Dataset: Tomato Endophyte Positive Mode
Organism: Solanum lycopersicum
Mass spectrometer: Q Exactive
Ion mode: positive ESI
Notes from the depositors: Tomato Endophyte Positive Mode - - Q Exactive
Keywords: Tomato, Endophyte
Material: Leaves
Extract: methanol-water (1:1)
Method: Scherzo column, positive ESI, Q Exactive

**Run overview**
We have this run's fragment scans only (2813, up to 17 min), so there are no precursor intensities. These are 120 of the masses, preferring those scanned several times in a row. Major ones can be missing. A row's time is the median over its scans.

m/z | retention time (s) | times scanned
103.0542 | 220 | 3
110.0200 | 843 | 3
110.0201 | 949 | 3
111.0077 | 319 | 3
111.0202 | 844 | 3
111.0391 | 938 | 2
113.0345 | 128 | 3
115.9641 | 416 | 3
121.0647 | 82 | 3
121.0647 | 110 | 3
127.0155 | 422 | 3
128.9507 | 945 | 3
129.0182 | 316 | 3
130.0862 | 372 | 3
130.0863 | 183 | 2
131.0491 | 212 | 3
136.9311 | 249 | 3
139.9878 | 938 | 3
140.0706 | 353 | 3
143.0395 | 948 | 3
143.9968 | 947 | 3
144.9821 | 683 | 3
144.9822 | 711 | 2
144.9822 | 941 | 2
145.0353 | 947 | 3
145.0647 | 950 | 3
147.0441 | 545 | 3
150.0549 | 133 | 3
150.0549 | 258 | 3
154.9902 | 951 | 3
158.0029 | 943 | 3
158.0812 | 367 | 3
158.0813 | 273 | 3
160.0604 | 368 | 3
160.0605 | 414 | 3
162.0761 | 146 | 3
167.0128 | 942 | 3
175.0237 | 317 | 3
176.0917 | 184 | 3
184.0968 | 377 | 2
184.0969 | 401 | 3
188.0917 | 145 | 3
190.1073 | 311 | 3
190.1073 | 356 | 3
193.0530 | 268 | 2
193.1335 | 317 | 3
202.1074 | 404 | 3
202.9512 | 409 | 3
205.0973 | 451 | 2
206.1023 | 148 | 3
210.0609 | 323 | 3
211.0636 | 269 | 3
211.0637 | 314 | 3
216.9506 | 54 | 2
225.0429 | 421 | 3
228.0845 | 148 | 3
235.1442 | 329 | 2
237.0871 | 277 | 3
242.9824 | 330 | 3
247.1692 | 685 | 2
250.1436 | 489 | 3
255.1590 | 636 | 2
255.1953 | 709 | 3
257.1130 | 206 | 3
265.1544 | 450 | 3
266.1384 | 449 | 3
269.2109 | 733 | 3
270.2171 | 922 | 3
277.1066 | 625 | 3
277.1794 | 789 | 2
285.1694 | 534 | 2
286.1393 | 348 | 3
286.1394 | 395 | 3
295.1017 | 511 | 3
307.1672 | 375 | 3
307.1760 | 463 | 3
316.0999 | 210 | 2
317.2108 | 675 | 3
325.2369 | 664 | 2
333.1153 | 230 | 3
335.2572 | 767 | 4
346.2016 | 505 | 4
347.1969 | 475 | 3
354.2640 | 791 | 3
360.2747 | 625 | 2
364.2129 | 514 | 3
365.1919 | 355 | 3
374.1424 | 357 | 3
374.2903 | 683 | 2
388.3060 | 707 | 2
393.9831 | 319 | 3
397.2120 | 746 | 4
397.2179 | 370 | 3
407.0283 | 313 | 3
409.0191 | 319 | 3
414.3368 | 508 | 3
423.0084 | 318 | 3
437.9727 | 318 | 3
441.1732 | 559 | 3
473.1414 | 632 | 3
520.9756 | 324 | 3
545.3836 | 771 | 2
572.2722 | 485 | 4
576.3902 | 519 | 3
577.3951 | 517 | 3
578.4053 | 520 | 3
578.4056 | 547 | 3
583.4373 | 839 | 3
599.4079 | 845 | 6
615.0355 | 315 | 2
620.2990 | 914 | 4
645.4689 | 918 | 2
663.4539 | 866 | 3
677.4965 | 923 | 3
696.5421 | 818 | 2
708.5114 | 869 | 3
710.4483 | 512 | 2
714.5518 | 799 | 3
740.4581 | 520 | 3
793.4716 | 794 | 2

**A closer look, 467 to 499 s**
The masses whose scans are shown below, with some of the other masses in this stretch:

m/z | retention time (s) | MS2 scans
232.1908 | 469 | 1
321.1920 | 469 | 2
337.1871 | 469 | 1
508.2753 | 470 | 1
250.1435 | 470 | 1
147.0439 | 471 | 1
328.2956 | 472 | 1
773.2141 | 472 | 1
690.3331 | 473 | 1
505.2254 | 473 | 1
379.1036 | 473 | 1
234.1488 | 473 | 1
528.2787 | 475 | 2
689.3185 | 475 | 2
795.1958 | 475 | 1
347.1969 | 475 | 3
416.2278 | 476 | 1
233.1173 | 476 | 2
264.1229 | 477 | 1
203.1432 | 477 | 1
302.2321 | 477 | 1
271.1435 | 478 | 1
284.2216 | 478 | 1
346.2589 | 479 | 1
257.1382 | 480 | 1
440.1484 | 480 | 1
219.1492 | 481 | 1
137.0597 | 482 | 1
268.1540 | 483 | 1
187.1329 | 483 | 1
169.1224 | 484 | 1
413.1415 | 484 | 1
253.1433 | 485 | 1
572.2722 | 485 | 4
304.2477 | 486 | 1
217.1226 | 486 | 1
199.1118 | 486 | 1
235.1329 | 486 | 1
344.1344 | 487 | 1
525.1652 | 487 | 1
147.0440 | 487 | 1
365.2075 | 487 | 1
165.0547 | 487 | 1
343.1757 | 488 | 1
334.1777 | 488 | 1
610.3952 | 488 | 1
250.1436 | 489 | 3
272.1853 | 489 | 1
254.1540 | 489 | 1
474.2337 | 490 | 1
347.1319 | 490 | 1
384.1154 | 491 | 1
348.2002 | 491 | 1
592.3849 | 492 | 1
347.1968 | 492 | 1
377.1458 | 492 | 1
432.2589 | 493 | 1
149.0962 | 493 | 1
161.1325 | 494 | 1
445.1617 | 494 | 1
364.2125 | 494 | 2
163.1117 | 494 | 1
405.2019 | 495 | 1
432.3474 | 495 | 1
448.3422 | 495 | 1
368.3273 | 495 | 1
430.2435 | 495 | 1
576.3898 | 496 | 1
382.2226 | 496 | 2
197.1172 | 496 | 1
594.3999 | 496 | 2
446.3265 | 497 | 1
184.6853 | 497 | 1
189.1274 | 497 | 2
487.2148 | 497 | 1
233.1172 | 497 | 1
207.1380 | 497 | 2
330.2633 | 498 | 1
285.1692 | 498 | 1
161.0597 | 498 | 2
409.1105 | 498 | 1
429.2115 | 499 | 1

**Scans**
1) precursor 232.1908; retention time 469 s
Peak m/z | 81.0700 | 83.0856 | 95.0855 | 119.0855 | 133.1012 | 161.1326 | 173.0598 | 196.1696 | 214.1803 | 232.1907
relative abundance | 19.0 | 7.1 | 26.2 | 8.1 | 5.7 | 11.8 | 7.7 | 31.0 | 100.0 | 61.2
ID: Ion C12H26NO3+, likely [M+H]+ of C12H25NO3; structure open.
Peak assignments:
- 232.1907 C12H26NO3+ (precursor)
- 214.1803 C12H24NO2+
- 196.1696 C12H22NO+
- 161.1326 C12H17+
- 133.1012 C10H13+
- 119.0855 C9H11+
- 95.0855 C7H11+
- 83.0856 C6H11+
- 81.0700 C6H9+

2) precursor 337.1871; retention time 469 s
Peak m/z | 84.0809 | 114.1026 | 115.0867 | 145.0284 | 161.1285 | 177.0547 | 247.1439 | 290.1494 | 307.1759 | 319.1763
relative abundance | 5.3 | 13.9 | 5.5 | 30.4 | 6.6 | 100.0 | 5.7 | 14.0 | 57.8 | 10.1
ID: Ion C16H25N4O4+, likely [M+H]+ of C16H24N4O4; structure open. Likely class: Cinnamic acids and derivatives.
Peak assignments:
- 319.1763 C16H23N4O3+
- 307.1759 C15H23N4O3+
- 290.1494 C15H20N3O3+
- 247.1439 C14H19N2O2+
- 177.0547 C10H9O3+
- 161.1285 C7H17N2O2+
- 145.0284 C9H5O2+
- 115.0867 C5H11N2O+
- 114.1026 C5H12N3+
- 84.0809 C5H10N+

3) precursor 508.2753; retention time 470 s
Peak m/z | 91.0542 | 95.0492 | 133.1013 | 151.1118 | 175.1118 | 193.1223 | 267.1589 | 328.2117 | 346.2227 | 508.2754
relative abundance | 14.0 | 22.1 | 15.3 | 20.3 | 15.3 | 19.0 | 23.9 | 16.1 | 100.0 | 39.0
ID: Tentative composition C23H42NO11+.
Peak assignments:
- 508.2754 C23H42NO11+ (precursor)
- 346.2227 C17H32NO6+
- 328.2117 C17H30NO5+
- 267.1589 C15H23O4+
- 193.1223 C12H17O2+
- 175.1118 C12H15O+
- 151.1118 C10H15O+
- 133.1013 C10H13+
- 95.0492 C6H7O+
- 91.0542 C7H7+

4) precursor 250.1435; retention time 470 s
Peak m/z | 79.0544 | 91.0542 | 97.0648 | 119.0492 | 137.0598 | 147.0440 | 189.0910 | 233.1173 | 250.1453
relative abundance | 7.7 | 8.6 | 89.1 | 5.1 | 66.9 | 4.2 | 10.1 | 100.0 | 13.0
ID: Composition C14H20NO3+; not identified further.
Peak assignments:
- 250.1453 C14H20NO3+ (precursor)
- 233.1173 C14H17O3+
- 189.0910 C12H13O2+
- 147.0440 C9H7O2+
- 137.0598 C8H9O2+
- 119.0492 C8H7O+
- 97.0648 C6H9O+
- 91.0542 C7H7+
- 79.0544 C6H7+

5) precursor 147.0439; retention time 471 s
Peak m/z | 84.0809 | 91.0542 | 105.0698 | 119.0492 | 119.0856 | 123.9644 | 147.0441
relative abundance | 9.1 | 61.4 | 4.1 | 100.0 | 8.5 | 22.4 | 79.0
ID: Composition C9H7O2+; not identified further.
Peak assignments:
- 147.0441 C9H7O2+ (precursor)
- 119.0492 C8H7O+
- 91.0542 C7H7+

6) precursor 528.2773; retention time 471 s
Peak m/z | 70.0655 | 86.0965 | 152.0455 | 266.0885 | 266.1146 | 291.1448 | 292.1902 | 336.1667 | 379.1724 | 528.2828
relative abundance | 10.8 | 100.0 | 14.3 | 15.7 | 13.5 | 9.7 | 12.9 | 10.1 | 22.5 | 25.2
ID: Tentative composition C26H42NO10+. A better scan would help confirm this.
Peak assignments:
- 528.2828 C26H42NO10+ (precursor)
- 336.1667 C14H26NO8+
- 292.1902 C17H26NO3+
- 291.1448 C13H23O7+
- 266.1146 C14H18O5+•
- 86.0965 C5H12N+
- 70.0655 C4H8N+

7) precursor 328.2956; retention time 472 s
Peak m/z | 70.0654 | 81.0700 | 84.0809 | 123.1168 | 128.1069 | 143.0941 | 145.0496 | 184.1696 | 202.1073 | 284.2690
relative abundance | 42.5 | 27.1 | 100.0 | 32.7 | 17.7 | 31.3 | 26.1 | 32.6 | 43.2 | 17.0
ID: Tentative composition C18H38N3O2+. A better scan would help confirm this.
Peak assignments:
- 284.2690 C16H34N3O+
- 184.1696 C11H22NO+
- 128.1069 C7H14NO+
- 123.1168 C9H15+
- 84.0809 C5H10N+
- 81.0700 C6H9+
- 70.0654 C4H8N+

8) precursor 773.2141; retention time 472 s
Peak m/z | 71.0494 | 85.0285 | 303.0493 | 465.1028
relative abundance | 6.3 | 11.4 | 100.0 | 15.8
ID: Ion C33H41O21+, likely [M+H]+ of C33H40O21; structure open. Likely class: Flavonoids.
Peak assignments:
- 465.1028 C21H21O12+
- 303.0493 C15H11O7+
- 85.0285 C4H5O2+
- 71.0494 C4H7O+
Possible structures for C33H40O21 [M+H]+ (probability):
- CC1OC(OC2C(Oc3c(-c4ccc(O)c(O)c4)oc4cc(OC5OC(CO)C(O)C(O)C5O)cc(O)c4c3=O)OC(CO)C(O)C2O)C(O)C(O)C1O 8%
- CC1OC(OCC2OC(Oc3c(-c4ccc(O)cc4)oc4cc(O)c(OC5OC(CO)C(O)C(O)C5O)c(O)c4c3=O)C(O)C(O)C2O)C(O)C(O)C1O 4%
- CC1OC(OCC2OC(Oc3cc(O)c4c(=O)c(OC5OC(CO)C(O)C(O)C5O)c(-c5ccc(O)c(O)c5)oc4c3)C(O)C(O)C2O)C(O)C(O)C1O 3%
- none of these 85%

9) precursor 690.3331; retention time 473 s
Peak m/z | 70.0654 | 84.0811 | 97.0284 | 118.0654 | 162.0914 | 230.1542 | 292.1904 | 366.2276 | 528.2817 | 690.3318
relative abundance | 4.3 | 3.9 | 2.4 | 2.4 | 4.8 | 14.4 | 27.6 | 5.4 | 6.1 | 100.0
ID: Losses from the precursor: C6H10O5 to 528.2817, C12H20O10 to 366.2276. Tentative formulas, best first: C32H52NO15+ 0.74. If C32H52NO15+: peaks explained: 528.2817 C26H42NO10+, 366.2276 C20H32NO5+, 292.1904 C17H26NO3+, 230.1542 C15H20NO+, 162.0914 C10H12NO+, 97.0284 C5H5O2+.

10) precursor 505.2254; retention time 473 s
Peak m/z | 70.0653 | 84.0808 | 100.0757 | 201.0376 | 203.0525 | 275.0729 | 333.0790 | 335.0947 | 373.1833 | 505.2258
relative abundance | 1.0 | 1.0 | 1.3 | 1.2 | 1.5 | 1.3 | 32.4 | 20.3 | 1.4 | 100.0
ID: Ion C21H38NaO12+, likely [M+Na]+ of C21H38O12; structure open.
Peak assignments:
- 505.2258 C21H38NaO12+ (precursor)
- 373.1833 C16H30NaO8+
- 335.0947 C11H20NaO10+
- 333.0790 C11H18NaO10+
- 275.0729 C9H16NaO8+
- 203.0525 C6H12NaO6+

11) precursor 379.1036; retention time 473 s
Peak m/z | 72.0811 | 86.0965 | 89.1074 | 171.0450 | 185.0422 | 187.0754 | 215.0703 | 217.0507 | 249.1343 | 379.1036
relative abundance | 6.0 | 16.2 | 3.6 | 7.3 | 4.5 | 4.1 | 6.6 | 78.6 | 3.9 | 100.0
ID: Losses from the precursor: C6H10O5 to 217.0507. Small ions: 86.0965 C5H12N+, 72.0811 C4H10N+. Often a marker: 86.0965 (leucine or isoleucine immonium); isomers are possible.

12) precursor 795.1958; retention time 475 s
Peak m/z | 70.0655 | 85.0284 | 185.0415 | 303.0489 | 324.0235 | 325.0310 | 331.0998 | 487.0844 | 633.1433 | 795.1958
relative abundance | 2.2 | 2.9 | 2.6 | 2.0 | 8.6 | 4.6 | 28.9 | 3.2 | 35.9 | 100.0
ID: Comes out with scan 8, and together they fit one molecule, C33H40O21, as [M+H]+ there and [M+Na]+ here. That would make the ion C33H40NaO21+.
Peak assignments:
- 795.1958 C33H40NaO21+ (precursor)
- 633.1433 C27H30NaO16+
- 487.0844 C21H20NaO12+
- 331.0998 C12H20NaO9+
- 325.0310 C15H10NaO7+
- 324.0235 C15H9NaO7+•
- 185.0415 C6H10NaO5+
- 85.0284 C4H5O2+
Possible structures for C33H40O21 [M+Na]+ (probability):
- quercetin 3-rutinoside-7-galactoside, CC1OC(OCC2OC(Oc3c(-c4ccc(O)c(O)c4)oc4cc(OC5OC(CO)C(O)C(O)C5O)cc(O)c4c3=O)C(O)C(O)C2O)C(O)C(O)C1O 15%
- CC1OC(Oc2cc(O)c3c(=O)c(OC4OC(CO)C(O)C(O)C4O)c(-c4ccc(O)c(O)c4)oc3c2)C(O)C(O)C1OC1OC(CO)C(O)C(O)C1O 6%
- none of these 79%

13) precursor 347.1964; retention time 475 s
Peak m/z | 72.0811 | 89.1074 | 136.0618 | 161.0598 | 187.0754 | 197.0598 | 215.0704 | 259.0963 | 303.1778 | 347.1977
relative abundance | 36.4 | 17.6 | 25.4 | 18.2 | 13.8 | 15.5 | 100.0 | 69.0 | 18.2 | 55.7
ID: Ion C19H27N2O4+, likely [M+H]+ of C19H26N2O4; structure open.
Peak assignments:
- 347.1977 C19H27N2O4+ (precursor)
- 259.0963 C15H15O4+
- 215.0704 C13H11O3+
- 187.0754 C12H11O2+
- 161.0598 C10H9O2+
- 89.1074 C4H13N2+
- 72.0811 C4H10N+

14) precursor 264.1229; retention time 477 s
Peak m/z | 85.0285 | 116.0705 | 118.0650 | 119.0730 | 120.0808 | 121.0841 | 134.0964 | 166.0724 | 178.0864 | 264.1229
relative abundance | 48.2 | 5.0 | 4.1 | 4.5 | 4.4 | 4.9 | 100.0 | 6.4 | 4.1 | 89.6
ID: Tentative composition C14H18NO4+.
Peak assignments:
- 264.1229 C14H18NO4+ (precursor)
- 178.0864 C10H12NO2+
- 134.0964 C9H12N+
- 120.0808 C8H10N+
- 118.0650 C8H8N+
- 116.0705 C5H10NO2+
- 85.0285 C4H5O2+

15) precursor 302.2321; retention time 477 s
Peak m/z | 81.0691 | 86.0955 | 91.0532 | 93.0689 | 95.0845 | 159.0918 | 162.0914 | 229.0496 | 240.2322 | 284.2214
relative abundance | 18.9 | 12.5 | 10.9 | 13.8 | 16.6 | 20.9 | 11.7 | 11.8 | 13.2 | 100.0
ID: Ion C16H32NO4+, likely [M+H]+ of C16H31NO4; structure open.
Peak assignments:
- 284.2214 C16H30NO3+
- 240.2322 C15H30NO+
- 162.0914 C10H12NO+
- 86.0955 C5H12N+
- 81.0691 C6H9+
Possible structures for C16H31NO4 [M+H]+ (probability):
- CC1NC(CCCCCCCC(O)CC(=O)O)CCC1O (in silico) 18%
- none of these 82%

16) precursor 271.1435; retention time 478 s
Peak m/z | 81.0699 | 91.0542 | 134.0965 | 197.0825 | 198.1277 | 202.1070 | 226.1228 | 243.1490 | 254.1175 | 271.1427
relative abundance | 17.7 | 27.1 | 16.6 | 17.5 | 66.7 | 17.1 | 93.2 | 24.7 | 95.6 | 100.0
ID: Tentative composition C16H19N2O2+.
Peak assignments:
- 271.1427 C16H19N2O2+ (precursor)
- 254.1175 C16H16NO2+
- 243.1490 C15H19N2O+
- 226.1228 C15H16NO+
- 198.1277 C14H16N+
- 134.0965 C9H12N+
- 91.0542 C7H7+
- 81.0699 C6H9+

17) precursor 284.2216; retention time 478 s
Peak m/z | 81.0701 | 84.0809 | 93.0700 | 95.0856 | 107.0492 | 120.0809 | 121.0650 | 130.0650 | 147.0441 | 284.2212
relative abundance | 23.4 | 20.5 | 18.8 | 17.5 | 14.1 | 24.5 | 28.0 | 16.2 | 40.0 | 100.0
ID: Elutes with scan 15, and together they fit one molecule, C16H31NO4, as [M+H]+ there and [M+H-H2O]+ here. That would make the ion C16H30NO3+.
Peak assignments:
- 284.2212 C16H30NO3+ (precursor)
- 130.0650 C9H8N+
- 121.0650 C8H9O+
- 120.0809 C8H10N+
- 107.0492 C7H7O+
- 95.0856 C7H11+
- 93.0700 C7H9+
- 84.0809 C5H10N+
- 81.0701 C6H9+

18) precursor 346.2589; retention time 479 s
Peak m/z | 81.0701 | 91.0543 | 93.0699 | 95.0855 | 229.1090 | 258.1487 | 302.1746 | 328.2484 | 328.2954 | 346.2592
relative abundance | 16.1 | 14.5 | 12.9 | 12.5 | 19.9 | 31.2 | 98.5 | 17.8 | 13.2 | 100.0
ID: Ion C18H36NO5+, likely [M+H]+ of C18H35NO5; structure open.

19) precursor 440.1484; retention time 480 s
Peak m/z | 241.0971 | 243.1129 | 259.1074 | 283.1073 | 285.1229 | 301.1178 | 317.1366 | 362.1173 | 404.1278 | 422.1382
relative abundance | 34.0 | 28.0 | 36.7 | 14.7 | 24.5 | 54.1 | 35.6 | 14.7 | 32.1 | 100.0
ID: Ion C19H26N3O7S+, likely [M+H]+ of C19H25N3O7S; structure open.
Peak assignments:
- 422.1382 C19H24N3O6S+
- 404.1278 C19H22N3O5S+
- 362.1173 C17H20N3O4S+
- 317.1366 C16H19N3O4+•
- 301.1178 C16H17N2O4+
- 285.1229 C16H17N2O3+
- 283.1073 C16H15N2O3+
- 259.1074 C14H15N2O3+
- 243.1129 C14H15N2O2+
- 241.0971 C14H13N2O2+

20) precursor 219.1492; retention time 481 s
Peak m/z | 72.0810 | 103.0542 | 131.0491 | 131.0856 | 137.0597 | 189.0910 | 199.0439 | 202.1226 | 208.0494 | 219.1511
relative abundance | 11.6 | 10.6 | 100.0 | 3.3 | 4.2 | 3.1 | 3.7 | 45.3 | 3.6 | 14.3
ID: [M+H]+ of C13H18N2O; best candidate, uncertain: Cinnamoyl putrescin, NCCCCNC(=O)C=Cc1ccccc1. Likely class: Cinnamic acids and derivatives.
Peak assignments:
- 219.1511 C13H19N2O+ (precursor)
- 202.1226 C13H16NO+
- 131.0491 C9H7O+
- 103.0542 C8H7+
- 72.0810 C4H10N+
Possible structures for C13H18N2O [M+H]+ (probability):
- Cinnamoyl putrescin, NCCCCNC(=O)C=Cc1ccccc1 66%
- none of these 34%

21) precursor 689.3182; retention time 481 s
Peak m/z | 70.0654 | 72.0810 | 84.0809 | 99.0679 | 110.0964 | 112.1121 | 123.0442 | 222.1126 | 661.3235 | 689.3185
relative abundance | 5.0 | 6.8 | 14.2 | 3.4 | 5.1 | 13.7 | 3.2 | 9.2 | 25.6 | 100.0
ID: Tentative composition C37H45N4O9+.
Peak assignments:
- 689.3185 C37H45N4O9+ (precursor)
- 661.3235 C36H45N4O8+
- 222.1126 C12H16NO3+
- 123.0442 C7H7O2+
- 112.1121 C7H14N+
- 110.0964 C7H12N+
- 84.0809 C5H10N+
- 72.0810 C4H10N+
- 70.0654 C4H8N+

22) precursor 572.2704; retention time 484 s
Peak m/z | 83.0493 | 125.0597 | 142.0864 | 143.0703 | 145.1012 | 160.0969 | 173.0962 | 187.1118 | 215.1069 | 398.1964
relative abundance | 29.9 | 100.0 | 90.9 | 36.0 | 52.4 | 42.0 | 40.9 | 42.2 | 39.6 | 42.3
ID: Tentative formulas, best first: C27H42NO12+ 0.78. If C27H42NO12+: peaks explained: 215.1069 C14H15O2+, 187.1118 C13H15O+, 173.0962 C12H13O+, 160.0969 C7H14NO3+, 145.1012 C11H13+, 143.0703 C7H11O3+, 125.0597 C7H9O2+, 83.0493 C5H7O+.

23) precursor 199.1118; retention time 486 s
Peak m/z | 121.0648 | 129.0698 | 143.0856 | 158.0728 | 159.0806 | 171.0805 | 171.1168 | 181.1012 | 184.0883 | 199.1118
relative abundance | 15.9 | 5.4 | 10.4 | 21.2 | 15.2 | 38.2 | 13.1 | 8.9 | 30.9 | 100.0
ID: Composition C14H15O+; not identified further.
Peak assignments:
- 199.1118 C14H15O+ (precursor)
- 184.0883 C13H12O+•
- 181.1012 C14H13+
- 171.1168 C13H15+
- 171.0805 C12H11O+
- 159.0806 C11H11O+
- 158.0728 C11H10O+•
- 143.0856 C11H11+
- 129.0698 C10H9+
- 121.0648 C8H9O+

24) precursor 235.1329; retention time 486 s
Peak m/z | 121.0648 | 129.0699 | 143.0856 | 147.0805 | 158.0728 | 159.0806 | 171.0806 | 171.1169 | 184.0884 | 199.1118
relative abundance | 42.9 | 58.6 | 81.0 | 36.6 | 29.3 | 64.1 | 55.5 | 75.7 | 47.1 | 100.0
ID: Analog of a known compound (C=C1C(=O)OC2CC(C)C3CC(=O)C(=O)C3(C)CC12); mass difference -27.9949, -CO. (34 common, 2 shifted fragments) So [M+H]+ of C14H18O3. Treat the relationship as a lead only.
Peak assignments:
- 199.1118 C14H15O+
- 184.0884 C13H12O+•
- 171.1169 C13H15+
- 171.0806 C12H11O+
- 159.0806 C11H11O+
- 158.0728 C11H10O+•
- 147.0805 C10H11O+
- 143.0856 C11H11+
- 129.0699 C10H9+

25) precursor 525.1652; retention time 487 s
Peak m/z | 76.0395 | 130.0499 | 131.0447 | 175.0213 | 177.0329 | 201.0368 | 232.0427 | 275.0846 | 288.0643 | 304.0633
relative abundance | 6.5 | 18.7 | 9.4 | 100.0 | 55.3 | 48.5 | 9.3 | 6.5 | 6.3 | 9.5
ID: Small ions: 130.0499 C5H8NO3+, 76.0395 C2H6NO2+. Tentative formulas, best first: C22H29N4O9S+ 0.09.

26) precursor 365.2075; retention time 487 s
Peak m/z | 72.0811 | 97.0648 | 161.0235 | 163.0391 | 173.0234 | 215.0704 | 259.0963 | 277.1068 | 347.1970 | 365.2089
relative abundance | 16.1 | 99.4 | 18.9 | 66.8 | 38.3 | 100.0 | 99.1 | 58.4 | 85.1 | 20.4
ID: Tentative composition C19H29N2O5+. This ion alone may not settle the call.
Peak assignments:
- 365.2089 C19H29N2O5+ (precursor)
- 347.1970 C19H27N2O4+
- 277.1068 C15H17O5+
- 163.0391 C9H7O3+
- 161.0235 C9H5O3+
- 97.0648 C6H9O+
- 72.0811 C4H10N+

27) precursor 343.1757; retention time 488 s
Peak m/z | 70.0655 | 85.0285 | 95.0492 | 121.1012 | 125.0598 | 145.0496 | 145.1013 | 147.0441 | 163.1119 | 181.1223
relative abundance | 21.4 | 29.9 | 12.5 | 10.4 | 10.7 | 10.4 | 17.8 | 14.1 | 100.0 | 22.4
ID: Losses from the precursor: C6H10O5 to 181.1223, C6H12O6 to 163.1119. Small ions: 163.1119 C11H15O+, 145.1013 C11H13+, 145.0496 C6H9O4+, 125.0598 C7H9O2+, 121.1012 C9H13+, 95.0492 C6H7O+, 85.0285 C4H5O2+, 70.0655 C4H8N+. Often a marker: 70.0655 (proline immonium); isomers are possible. Tentative formulas, best first: C18H23N4O3+ 0.12.

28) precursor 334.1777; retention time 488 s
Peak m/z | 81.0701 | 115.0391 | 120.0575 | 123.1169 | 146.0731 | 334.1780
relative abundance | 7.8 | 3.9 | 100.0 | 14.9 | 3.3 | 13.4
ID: Ion C16H29ClNO4+, likely [M+H]+ of C16H28ClNO4; structure open.
Peak assignments:
- 334.1780 C16H29ClNO4+ (precursor)
- 123.1169 C9H15+
- 120.0575 C5H11ClN+
- 81.0701 C6H9+
Possible structures for C16H28ClNO4 [M+H]+ (probability):
- CC1(C)CC(OC(=O)CCCC(=O)O)CC(C)(C)N1CCCl (in silico) 14%
- none of these 86%

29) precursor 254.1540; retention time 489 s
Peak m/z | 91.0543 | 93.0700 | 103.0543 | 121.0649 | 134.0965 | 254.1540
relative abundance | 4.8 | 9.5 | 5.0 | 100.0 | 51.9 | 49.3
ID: Composition C17H20NO+; not identified further.
Peak assignments:
- 254.1540 C17H20NO+ (precursor)
- 134.0965 C9H12N+
- 121.0649 C8H9O+
- 103.0543 C8H7+
- 93.0700 C7H9+
- 91.0543 C7H7+

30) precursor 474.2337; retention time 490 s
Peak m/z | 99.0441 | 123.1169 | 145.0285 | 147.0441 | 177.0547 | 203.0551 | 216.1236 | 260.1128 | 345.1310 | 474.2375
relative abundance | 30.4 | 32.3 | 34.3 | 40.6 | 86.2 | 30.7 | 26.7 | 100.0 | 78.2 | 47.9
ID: Small ions: 123.1169 C9H15+, 99.0441 C5H7O2+.

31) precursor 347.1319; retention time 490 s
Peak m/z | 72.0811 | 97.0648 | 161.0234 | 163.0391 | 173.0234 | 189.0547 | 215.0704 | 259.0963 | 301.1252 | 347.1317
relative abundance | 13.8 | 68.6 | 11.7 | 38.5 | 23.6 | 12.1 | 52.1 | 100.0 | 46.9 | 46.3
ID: Ion C13H24NaO9+, likely [M+Na]+ of C13H24O9; structure open. A better scan would help confirm this.
Peak assignments:
- 347.1317 C13H24NaO9+ (precursor)
- 301.1252 C12H22NaO7+
- 189.0547 C11H9O3+
- 163.0391 C9H7O3+
- 161.0234 C9H5O3+
- 97.0648 C6H9O+

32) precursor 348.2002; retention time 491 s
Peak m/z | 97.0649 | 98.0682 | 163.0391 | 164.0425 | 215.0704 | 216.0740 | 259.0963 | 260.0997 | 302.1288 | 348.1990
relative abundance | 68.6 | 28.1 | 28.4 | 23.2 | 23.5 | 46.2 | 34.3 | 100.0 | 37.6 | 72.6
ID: Tentative composition C19H27N2O4+. The selected precursor is its M+1 isotope peak.

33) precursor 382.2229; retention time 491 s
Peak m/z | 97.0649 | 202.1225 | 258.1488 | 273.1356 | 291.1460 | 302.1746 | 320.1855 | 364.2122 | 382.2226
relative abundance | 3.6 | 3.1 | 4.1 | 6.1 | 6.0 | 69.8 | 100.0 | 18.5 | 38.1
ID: Ion C20H32NO6+, likely [M+H]+ of C20H31NO6; structure open.
Peak assignments:
- 382.2226 C20H32NO6+ (precursor)
- 364.2122 C20H30NO5+
- 320.1855 C18H26NO4+
- 302.1746 C18H24NO3+

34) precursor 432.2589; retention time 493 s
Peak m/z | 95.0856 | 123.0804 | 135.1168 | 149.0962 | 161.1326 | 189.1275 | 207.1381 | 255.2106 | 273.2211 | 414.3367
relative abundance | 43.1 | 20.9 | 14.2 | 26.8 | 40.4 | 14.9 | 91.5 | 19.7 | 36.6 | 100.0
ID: Ion C21H38NO8+, likely [M+NH4]+ of C21H34O8; structure open.
Peak assignments:
- 273.2211 C19H29O+
- 255.2106 C19H27+
- 207.1381 C13H19O2+
- 189.1275 C13H17O+
- 161.1326 C12H17+
- 149.0962 C10H13O+
- 135.1168 C10H15+
- 123.0804 C8H11O+
- 95.0856 C7H11+

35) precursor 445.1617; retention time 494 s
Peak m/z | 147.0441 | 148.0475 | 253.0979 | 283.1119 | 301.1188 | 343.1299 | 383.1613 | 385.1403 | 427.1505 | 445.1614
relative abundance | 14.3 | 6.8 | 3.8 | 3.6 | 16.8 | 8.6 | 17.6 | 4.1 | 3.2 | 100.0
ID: Ion C17H30N2NaO8S+, likely [M+Na]+ of C17H30N2O8S; structure open.
Peak assignments:
- 445.1614 C17H30N2NaO8S+ (precursor)
- 427.1505 C17H28N2NaO7S+
- 385.1403 C15H26N2NaO6S+
- 383.1613 C16H28N2NaO5S+
- 343.1299 C13H24N2NaO5S+
- 253.0979 C10H18N2NaO2S+
- 147.0441 C9H7O2+
Possible structures for C17H30N2O8S [M+Na]+ (probability):
- CC(O)(CC(=O)O)CC(=O)SCCNC(=O)CCNC(=O)C(O)C(C)(C)CO (in silico) 15%
- none of these 85%

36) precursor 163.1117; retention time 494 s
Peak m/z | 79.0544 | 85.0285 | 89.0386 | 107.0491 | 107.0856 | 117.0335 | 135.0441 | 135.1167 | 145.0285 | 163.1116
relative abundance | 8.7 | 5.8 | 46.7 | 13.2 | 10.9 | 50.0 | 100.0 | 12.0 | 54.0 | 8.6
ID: Composition C11H15O+; not identified further. Much of the strong signal is not assigned to this ion.

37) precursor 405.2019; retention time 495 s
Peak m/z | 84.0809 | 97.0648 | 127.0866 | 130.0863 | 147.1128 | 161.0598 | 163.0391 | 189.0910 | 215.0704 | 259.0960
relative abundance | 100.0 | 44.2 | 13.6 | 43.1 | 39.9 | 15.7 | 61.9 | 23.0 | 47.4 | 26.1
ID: Ion C21H29N2O6+, likely [M+H]+ of C21H28N2O6; structure open.
Peak assignments:
- 259.0960 C15H15O4+
- 215.0704 C13H11O3+
- 189.0910 C12H13O2+
- 163.0391 C9H7O3+
- 161.0598 C10H9O2+
- 147.1128 C6H15N2O2+
- 130.0863 C6H12NO2+
- 127.0866 C6H11N2O+
- 97.0648 C6H9O+
- 84.0809 C5H10N+

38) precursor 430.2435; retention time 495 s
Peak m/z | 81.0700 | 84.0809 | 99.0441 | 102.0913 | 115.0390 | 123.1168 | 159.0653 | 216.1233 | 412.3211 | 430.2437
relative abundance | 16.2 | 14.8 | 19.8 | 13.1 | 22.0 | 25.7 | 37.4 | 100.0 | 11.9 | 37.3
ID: Likely COC(=O)CCC(=O)OCCN1C(C)(C)CC(OC(=O)CCC(=O)OC)CC1(C)C (C21H35NO8, [M+H]+).
Peak assignments:
- 430.2437 C21H36NO8+ (precursor)
- 216.1233 C10H18NO4+
- 159.0653 C7H11O4+ from *CCOC(=O)CCC(=O)OC
- 123.1168 C9H15+
- 115.0390 C5H7O3+ from *C(=O)CCC(=O)OC
- 102.0913 C5H12NO+
- 99.0441 C5H7O2+
- 84.0809 C5H10N+ tetrahydropyridinium (piperidine type)
- 81.0700 C6H9+
Possible structures for C21H35NO8 [M+H]+ (probability):
- COC(=O)CCC(=O)OCCN1C(C)(C)CC(OC(=O)CCC(=O)OC)CC1(C)C 76%
- none of these 24%

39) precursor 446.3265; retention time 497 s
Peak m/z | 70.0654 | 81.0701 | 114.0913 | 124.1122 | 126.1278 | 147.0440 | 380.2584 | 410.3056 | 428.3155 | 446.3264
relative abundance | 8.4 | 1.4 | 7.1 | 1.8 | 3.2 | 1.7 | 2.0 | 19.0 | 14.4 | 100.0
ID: Composition C27H44NO4+; not identified further.
Peak assignments:
- 446.3264 C27H44NO4+ (precursor)
- 428.3155 C27H42NO3+
- 410.3056 C27H40NO2+
- 380.2584 C25H34NO2+
- 147.0440 C9H7O2+
- 126.1278 C8H16N+
- 124.1122 C8H14N+
- 114.0913 C6H12NO+
- 81.0701 C6H9+
- 70.0654 C4H8N+

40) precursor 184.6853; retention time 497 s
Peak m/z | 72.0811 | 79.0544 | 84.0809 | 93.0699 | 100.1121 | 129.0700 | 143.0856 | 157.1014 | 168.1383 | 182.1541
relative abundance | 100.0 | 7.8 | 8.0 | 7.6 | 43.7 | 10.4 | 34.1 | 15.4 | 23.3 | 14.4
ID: Unknown.

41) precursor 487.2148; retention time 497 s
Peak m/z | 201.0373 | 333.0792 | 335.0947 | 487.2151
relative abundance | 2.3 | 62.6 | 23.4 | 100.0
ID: Tentatively C=CC(C)(CCC=C(C)CO)OC1OC(COC2OCC(O)C(O)C2O)C(O)C(O)C1O or a related isomer (C21H36O11, [M+Na]+).
Peak assignments:
- 487.2151 C21H36NaO11+ (precursor)
- 335.0947 C11H20NaO10+
- 333.0792 C11H18NaO10+
Possible structures for C21H36O11 [M+Na]+ (probability):
- C=CC(C)(CCC=C(C)CO)OC1OC(COC2OCC(O)C(O)C2O)C(O)C(O)C1O 17%
- none of these 83%

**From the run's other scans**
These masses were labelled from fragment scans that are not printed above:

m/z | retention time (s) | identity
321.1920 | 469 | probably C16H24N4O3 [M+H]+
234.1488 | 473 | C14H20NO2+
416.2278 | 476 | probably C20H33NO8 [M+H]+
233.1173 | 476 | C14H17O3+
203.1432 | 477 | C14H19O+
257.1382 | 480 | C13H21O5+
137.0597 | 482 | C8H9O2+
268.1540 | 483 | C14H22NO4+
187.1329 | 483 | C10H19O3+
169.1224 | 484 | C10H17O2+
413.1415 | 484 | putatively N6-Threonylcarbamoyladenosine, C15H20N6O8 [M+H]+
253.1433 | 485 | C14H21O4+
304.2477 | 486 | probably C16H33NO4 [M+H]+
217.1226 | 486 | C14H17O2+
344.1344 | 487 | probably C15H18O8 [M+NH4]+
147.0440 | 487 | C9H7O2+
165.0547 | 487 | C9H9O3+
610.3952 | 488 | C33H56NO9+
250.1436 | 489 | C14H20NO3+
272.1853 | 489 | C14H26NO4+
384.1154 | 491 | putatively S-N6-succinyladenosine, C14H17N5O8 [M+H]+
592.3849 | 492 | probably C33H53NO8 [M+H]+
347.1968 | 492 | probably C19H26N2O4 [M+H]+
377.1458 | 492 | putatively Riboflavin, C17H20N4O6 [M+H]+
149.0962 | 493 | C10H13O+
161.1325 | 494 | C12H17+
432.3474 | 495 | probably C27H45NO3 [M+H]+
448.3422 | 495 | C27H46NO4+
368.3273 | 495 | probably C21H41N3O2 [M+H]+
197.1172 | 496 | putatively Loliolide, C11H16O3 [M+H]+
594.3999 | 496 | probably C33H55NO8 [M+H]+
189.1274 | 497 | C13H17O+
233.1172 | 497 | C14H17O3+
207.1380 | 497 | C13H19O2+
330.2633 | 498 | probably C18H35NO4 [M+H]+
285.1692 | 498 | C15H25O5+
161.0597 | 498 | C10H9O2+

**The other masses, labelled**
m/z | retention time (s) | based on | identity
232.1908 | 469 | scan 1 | probably C12H25NO3 [M+H]+
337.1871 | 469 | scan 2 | probably C16H24N4O4 [M+H]+
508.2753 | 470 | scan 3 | tentatively C23H42NO11+
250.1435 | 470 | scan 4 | C14H20NO3+
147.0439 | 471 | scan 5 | C9H7O2+
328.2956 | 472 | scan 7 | tentatively C18H38N3O2+
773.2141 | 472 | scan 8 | probably C33H40O21 [M+H]+
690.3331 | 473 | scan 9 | unassigned
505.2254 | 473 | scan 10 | probably C21H38O12 [M+Na]+
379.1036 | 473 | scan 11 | unassigned
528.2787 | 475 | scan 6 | tentatively C26H42NO10+
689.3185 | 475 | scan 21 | tentatively C37H45N4O9+
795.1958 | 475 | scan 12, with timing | probably [M+Na]+ of the molecule that gives 773.2141 (C33H40O21)
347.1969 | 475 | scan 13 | probably C19H26N2O4 [M+H]+
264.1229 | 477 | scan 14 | tentatively C14H18NO4+
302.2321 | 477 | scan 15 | probably C16H31NO4 [M+H]+
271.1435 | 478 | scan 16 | tentatively C16H19N2O2+
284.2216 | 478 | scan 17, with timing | probably [M+H-H2O]+ of the molecule that gives 302.2321 (C16H31NO4)
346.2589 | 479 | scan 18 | probably C18H35NO5 [M+H]+
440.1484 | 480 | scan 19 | probably C19H25N3O7S [M+H]+
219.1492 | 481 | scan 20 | tentatively Cinnamoyl putrescin, C13H18N2O [M+H]+
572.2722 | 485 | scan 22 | unassigned
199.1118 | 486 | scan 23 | C14H15O+
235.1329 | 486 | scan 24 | probably C14H18O3 [M+H]+
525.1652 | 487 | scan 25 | unassigned
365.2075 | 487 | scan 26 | tentatively C19H29N2O5+
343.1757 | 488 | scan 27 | unassigned
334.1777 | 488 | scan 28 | probably C16H28ClNO4 [M+H]+
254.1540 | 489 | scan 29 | C17H20NO+
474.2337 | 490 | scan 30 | unassigned
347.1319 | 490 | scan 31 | probably C13H24O9 [M+Na]+
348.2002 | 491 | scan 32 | perhaps an isotope peak of C19H27N2O4+
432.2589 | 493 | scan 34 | probably C21H34O8 [M+NH4]+
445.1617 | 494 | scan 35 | probably C17H30N2O8S [M+Na]+
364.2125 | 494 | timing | probably [M+H-H2O]+ of the molecule that gives 382.2226 (C20H31NO6)
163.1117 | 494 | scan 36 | probably C11H15O+ (the spectrum may be mixed)
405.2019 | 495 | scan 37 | probably C21H28N2O6 [M+H]+
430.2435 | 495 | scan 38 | likely COC(=O)CCC(=O)OCCN1C(C)(C)CC(OC(=O)CCC(=O)OC)CC1(C)C, C21H35NO8 [M+H]+, usually a lab contaminant
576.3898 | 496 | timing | probably [M+H-H2O]+ of the molecule that gives 594.3999 (C33H55NO8)
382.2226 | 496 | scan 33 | probably C20H31NO6 [M+H]+
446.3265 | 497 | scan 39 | C27H44NO4+
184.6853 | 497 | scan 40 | unassigned
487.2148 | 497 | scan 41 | tentatively C=CC(C)(CCC=C(C)CO)OC1OC(COC2OCC(O)C(O)C2O)C(O)C(O)C1O or an isomer, C21H36O11 [M+Na]+
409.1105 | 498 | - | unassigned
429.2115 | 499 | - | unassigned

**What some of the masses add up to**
- At 472 s, 2 masses probably come from one molecule, C33H40O21: 773.2141 [M+H]+ and 795.1958 [M+Na]+.
- At 477 s, 2 masses probably come from one molecule, C16H31NO4: 302.2321 [M+H]+ and 284.2216 [M+H-H2O]+.
- At 496 s, 2 masses probably come from one molecule, C20H31NO6: 382.2226 [M+H]+ and 364.2125 [M+H-H2O]+.
- At 496 s, 2 masses probably come from one molecule, C33H55NO8: 594.3999 [M+H]+ and 576.3898 [M+H-H2O]+.